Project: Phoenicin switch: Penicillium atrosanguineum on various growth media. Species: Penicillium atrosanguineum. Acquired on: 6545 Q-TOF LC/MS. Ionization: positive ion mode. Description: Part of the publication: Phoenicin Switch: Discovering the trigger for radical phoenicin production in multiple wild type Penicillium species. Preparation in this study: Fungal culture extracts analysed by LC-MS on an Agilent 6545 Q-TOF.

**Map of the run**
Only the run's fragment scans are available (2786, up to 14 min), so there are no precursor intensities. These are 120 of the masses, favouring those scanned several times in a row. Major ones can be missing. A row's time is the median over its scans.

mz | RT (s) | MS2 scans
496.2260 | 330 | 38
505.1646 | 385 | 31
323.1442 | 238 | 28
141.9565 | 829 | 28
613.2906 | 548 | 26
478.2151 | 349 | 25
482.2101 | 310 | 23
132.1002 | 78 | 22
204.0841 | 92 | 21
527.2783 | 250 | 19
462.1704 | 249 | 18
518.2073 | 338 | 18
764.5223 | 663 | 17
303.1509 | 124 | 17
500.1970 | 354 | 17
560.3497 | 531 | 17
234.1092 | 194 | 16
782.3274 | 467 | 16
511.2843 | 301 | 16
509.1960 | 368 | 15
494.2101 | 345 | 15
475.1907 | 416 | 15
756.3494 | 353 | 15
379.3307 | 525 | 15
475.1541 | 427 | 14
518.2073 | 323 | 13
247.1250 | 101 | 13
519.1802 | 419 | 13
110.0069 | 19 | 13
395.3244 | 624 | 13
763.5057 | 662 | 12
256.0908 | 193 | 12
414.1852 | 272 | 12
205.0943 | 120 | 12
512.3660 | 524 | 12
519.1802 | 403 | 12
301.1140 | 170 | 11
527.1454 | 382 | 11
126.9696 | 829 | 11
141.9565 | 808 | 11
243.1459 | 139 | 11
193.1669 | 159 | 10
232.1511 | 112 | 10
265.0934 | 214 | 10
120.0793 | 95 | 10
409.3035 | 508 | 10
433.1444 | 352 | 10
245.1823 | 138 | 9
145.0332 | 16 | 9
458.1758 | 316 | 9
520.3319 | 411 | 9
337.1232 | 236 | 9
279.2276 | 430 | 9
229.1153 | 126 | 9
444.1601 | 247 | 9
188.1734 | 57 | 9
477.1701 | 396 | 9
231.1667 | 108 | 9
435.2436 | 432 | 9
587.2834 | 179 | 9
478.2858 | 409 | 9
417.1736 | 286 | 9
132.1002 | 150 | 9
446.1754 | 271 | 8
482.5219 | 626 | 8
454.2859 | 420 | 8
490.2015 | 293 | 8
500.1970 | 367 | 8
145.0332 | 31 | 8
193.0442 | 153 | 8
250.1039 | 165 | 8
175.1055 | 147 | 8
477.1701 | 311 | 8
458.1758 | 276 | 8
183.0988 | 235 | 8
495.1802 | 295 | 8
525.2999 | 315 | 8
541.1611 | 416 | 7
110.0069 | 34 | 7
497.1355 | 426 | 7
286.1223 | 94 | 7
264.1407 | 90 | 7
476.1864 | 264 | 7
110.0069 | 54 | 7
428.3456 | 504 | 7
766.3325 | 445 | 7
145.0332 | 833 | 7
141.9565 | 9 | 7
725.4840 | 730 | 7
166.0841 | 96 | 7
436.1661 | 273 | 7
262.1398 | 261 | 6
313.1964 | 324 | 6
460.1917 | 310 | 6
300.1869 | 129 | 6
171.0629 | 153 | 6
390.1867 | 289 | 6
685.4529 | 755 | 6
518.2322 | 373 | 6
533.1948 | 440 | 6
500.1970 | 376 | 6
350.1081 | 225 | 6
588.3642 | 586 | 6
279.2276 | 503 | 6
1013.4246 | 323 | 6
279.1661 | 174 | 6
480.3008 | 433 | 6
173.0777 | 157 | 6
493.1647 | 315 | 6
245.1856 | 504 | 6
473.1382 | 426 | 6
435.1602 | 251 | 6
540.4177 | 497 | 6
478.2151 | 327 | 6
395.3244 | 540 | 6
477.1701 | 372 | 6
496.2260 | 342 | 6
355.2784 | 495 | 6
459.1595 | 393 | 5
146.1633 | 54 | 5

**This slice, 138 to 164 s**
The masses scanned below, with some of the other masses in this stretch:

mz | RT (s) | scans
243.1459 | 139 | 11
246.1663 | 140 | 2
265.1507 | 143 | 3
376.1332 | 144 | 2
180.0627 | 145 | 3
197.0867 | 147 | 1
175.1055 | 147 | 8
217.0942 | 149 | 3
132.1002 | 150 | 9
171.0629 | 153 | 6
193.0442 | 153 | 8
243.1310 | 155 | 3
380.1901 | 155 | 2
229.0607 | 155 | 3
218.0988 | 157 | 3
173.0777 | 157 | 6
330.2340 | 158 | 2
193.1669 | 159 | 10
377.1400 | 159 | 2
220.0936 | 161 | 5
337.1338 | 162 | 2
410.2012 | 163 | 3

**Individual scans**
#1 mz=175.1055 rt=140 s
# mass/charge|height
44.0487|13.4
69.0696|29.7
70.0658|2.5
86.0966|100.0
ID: Fragments with one fitting formula: 69.0696 C5H9+, 44.0487 C2H6N+.

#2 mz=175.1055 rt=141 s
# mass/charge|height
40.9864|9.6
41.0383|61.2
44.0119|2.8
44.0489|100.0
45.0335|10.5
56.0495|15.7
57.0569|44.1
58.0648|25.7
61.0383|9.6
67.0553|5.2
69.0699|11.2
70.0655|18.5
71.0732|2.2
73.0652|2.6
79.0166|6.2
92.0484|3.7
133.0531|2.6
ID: Fragments with one fitting formula: 58.0648 C3H8N+, 44.0489 C2H6N+, 41.0383 C3H5+.

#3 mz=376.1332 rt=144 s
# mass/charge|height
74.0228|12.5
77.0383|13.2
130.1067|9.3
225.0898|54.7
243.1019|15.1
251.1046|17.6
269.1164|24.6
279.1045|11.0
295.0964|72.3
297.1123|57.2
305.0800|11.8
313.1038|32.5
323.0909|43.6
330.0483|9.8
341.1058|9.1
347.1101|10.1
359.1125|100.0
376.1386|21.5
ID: Fragments with one fitting formula: 77.0383 C6H5+, 74.0228 C2H4NO2+.

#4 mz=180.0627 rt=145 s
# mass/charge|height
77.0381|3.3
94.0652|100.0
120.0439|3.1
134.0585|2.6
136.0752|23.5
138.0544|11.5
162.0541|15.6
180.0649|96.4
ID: Fragments with one fitting formula: 94.0652 C6H8N+. Ranked ion formulas (unconfirmed): C7H11NNaO3+ 0.14.

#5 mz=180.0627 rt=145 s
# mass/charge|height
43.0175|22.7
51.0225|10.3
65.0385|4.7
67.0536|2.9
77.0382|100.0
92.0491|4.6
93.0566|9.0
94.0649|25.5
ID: Tentative composition C7H11NNaO3+. Another ion of the same compound would help confirm this. Confidence 0.64.
Peaks: 43.0175 = C2H3O+; 51.0225 = C4H3+; 65.0385 = C5H5+; 77.0382 = C6H5+; 92.0491 = C6H6N+; 94.0649 = C6H8N+ (CH3NaO3 lost)

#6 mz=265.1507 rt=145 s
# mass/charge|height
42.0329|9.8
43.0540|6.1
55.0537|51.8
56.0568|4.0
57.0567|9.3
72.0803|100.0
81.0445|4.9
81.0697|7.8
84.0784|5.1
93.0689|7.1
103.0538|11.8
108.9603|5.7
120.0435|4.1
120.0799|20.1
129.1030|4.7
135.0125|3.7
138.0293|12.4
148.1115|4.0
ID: Fragments with one fitting formula: 81.0697 C6H9+, 72.0803 C4H10N+, 55.0537 C4H7+, 43.0540 C3H7+, 42.0329 C2H4N+.

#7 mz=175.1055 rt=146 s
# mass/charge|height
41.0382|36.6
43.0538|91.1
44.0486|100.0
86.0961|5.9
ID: Fragments with one fitting formula: 86.0961 C5H12N+, 44.0486 C2H6N+, 43.0538 C3H7+, 41.0382 C3H5+.

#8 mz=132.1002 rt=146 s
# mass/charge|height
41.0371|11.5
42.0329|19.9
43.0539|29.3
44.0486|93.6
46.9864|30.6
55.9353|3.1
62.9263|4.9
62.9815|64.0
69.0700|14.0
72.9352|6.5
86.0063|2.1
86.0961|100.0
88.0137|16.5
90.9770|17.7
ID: Ion C6H14NO2+, likely [M+H]+ of C6H13NO2; structure open. Confidence 0.85. Class: Carboxylic acids and derivatives.
Candidates for C6H13NO2 [M+H]+, with the chance of each: 0.15 Leucine, CC(C)CC(N)C(=O)O; 0.03 Isoleucine, CCC(C)C(N)C(=O)O; 0.82 something else
Peaks: 42.0329 = C2H4N+ (C4H10O2 lost); 43.0539 = C3H7+ (C3H7NO2 lost); 44.0486 = C2H6N+ (C4H8O2 lost); 69.0700 = C5H9+ (CH5NO2 lost); 86.0961 = C5H12N+ (CH2O2 lost)

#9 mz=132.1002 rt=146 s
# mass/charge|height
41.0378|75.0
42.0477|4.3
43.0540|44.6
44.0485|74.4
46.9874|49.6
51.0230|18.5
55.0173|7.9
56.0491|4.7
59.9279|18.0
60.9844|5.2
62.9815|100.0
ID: Precursor loses C3H9NO2 to 41.0378. Fragments with one fitting formula: 44.0485 C2H6N+, 43.0540 C3H7+, 41.0378 C3H5+.

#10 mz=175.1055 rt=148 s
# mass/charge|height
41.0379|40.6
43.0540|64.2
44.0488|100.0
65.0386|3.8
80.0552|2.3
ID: Fragments with one fitting formula: 44.0488 C2H6N+, 43.0540 C3H7+, 41.0379 C3H5+.

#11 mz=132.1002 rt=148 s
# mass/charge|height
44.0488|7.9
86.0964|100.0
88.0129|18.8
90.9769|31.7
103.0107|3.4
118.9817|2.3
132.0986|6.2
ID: Fragments with one fitting formula: 86.0964 C5H12N+, 44.0488 C2H6N+. Often a marker: 86.0964 (leucine or isoleucine immonium); isomers are possible.

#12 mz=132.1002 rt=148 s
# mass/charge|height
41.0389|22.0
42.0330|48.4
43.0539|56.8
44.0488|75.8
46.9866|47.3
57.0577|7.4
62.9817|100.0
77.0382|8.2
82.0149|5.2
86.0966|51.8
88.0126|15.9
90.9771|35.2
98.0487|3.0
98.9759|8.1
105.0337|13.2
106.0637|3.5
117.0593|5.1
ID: Ion C6H14NO2+, likely [M+H]+ of C6H13NO2; structure open. Confidence 0.84.
Candidates for C6H13NO2 [M+H]+, with the chance of each: 0.15 Leucine, CC(C)CC(N)C(=O)O; 0.03 Isoleucine, CCC(C)C(N)C(=O)O; 0.82 something else
Peaks: 41.0389 = C3H5+ (C3H9NO2 lost); 42.0330 = C2H4N+ (C4H10O2 lost); 43.0539 = C3H7+ (C3H7NO2 lost); 44.0488 = C2H6N+ (C4H8O2 lost); 86.0966 = C5H12N+ (CH2O2 lost)

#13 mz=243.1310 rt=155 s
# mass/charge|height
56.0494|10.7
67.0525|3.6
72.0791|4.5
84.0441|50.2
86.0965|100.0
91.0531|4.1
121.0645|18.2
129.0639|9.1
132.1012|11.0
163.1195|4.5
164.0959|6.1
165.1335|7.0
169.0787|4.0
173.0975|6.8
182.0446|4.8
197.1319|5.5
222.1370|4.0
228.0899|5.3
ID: The ion is C11H19N2O4+. Confidence 1.00.
Candidates for C11H18N2O4 [M+H]+, with the chance of each: 0.13 3-(5-butan-2-yl-3,6-dioxopiperazin-2-yl)propanoic acid, CCC(C)C1NC(=O)C(CCC(=O)O)NC1=O; 0.87 something else
Peaks: 56.0494 = C3H6N+; 84.0441 = C4H6NO+; 86.0965 = C5H12N+; 91.0531 = C7H7+; 121.0645 = C8H9O+; 132.1012 = C6H14NO2+

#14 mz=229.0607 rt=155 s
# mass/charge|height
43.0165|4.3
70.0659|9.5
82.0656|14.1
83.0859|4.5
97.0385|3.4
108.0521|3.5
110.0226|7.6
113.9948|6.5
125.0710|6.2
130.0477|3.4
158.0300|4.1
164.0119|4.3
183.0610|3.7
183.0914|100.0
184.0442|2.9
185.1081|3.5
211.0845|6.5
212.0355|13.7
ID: Precursor loses NH3 to 212.0355. Fragments with one fitting formula: 82.0656 C5H8N+, 70.0659 C4H8N+.

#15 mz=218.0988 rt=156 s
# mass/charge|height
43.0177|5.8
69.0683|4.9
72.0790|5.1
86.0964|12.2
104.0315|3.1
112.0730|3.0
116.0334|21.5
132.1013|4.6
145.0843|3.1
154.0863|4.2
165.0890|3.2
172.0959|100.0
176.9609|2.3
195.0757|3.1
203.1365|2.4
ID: Fragments with one fitting formula: 86.0964 C5H12N+.

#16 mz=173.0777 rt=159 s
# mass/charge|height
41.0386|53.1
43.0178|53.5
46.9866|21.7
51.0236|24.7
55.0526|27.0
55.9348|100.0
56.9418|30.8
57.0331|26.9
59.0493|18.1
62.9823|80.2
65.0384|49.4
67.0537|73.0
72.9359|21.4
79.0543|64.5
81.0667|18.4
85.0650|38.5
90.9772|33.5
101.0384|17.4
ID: Fragments with one fitting formula: 59.0493 C3H7O+.

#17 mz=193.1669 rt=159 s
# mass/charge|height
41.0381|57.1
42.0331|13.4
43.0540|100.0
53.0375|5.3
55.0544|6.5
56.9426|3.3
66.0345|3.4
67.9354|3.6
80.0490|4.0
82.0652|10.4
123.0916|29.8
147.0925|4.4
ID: Fragments with one fitting formula: 55.0544 C4H7+, 43.0540 C3H7+, 42.0331 C2H4N+, 41.0381 C3H5+.

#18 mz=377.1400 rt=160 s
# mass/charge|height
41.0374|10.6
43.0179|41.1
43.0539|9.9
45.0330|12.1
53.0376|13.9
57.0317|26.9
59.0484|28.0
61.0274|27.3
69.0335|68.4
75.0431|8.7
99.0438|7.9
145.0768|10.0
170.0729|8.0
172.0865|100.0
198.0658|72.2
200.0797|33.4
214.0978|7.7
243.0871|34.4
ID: Fragments with one fitting formula: 75.0431 C3H7O2+, 61.0274 C2H5O2+, 59.0484 C3H7O+, 45.0330 C2H5O+, 43.0539 C3H7+, 43.0179 C2H3O+, 41.0374 C3H5+.

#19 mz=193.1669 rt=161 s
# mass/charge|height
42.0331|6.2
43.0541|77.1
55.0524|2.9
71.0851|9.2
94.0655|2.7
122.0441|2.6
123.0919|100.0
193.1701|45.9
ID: Ion C12H21N2+, likely [M+H]+ of C12H20N2; structure open. Confidence 0.84.
Peaks: 42.0331 = C2H4N+; 43.0541 = C3H7+; 71.0851 = C5H11+; 123.0919 = C7H11N2+ (C5H10 lost); 193.1701 = precursor

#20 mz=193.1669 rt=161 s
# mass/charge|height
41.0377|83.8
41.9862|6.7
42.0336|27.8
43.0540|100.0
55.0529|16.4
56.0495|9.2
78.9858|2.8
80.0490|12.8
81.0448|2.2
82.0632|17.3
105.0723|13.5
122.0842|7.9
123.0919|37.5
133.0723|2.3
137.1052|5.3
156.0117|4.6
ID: Fragments with one fitting formula: 56.0495 C3H6N+, 43.0540 C3H7+, 42.0336 C2H4N+, 41.0377 C3H5+.

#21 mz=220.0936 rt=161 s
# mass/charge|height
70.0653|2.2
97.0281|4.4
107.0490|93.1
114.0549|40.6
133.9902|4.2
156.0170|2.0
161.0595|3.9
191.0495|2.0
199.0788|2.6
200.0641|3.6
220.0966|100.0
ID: The ion is C12H14NO3+. Confidence 0.91.
Peaks: 97.0281 = C5H5O2+; 107.0490 = C7H7O+; 114.0549 = C5H8NO2+; 161.0595 = C10H9O2+ (C2H5NO lost); 220.0966 = precursor

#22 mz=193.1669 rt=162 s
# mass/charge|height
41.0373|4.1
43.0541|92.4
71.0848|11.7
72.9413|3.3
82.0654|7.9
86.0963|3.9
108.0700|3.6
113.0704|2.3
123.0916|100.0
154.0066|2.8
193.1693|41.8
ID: Ion C12H21N2+, likely [M+H]+ of C12H20N2; structure open. Confidence 0.84.
Peaks: 43.0541 = C3H7+; 71.0848 = C5H11+; 82.0654 = C5H8N+; 123.0916 = C7H11N2+ (C5H10 lost); 193.1693 = precursor

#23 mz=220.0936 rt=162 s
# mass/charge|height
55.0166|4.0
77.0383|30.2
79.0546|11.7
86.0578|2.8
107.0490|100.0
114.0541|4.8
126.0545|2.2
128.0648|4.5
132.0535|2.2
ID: Ranked ion formulas (unconfirmed): C10H13F3NO+ 0.65. Top candidate: [M+H]+ of C10H12F3NO. Assuming C10H13F3NO+: assigned product ions: 107.0490 C7H7O+, 77.0383 C6H5+.

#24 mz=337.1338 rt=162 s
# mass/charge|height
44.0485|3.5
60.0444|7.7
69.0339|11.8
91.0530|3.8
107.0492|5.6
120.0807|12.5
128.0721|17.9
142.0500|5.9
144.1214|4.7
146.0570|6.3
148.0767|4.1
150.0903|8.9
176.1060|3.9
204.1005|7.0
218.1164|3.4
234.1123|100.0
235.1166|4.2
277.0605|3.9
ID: Fragments with one fitting formula: 142.0500 C6H8NO3+, 120.0807 C8H10N+, 69.0339 C4H5O+, 60.0444 C2H6NO+.

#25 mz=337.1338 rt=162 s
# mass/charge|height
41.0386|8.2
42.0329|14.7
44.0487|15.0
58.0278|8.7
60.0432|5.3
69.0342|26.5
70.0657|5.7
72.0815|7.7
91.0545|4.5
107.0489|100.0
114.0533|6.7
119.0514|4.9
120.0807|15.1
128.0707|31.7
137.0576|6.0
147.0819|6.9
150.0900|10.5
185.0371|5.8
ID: Fragments with one fitting formula: 128.0707 C6H10NO2+, 120.0807 C8H10N+, 72.0815 C4H10N+, 70.0657 C4H8N+, 69.0342 C4H5O+, 60.0432 C2H6NO+, 58.0278 C2H4NO+, 44.0487 C2H6N+, 42.0329 C2H4N+, 41.0386 C3H5+. Often a marker: 120.0807 (phenylalanine immonium); isomers are possible. Ranked ion formulas (unconfirmed): C11H21N4O8+ 0.10.

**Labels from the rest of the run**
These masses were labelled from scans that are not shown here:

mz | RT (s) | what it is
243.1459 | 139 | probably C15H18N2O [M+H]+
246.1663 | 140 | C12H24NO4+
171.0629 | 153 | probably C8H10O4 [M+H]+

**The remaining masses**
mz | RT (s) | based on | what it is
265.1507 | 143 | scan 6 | no label
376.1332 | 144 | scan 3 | no label
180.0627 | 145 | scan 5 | tentatively C7H11NNaO3+
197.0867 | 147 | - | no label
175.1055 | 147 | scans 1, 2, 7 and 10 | no label
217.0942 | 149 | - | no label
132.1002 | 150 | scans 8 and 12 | probably C6H13NO2 [M+H]+
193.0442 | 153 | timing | probably [M+Na]+ of the molecule that gives 171.0629 (C8H10O4)
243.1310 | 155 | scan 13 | C11H19N2O4+
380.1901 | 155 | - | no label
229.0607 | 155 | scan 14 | no label
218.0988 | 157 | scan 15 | no label
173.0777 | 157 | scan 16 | no label
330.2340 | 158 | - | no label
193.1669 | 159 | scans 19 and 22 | probably C12H20N2 [M+H]+
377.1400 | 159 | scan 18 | no label
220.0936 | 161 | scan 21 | C12H14NO3+
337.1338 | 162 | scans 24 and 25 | no label
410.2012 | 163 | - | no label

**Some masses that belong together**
- At 153 s, 2 masses probably come from one molecule, C8H10O4: 171.0629 [M+H]+ and 193.0442 [M+Na]+.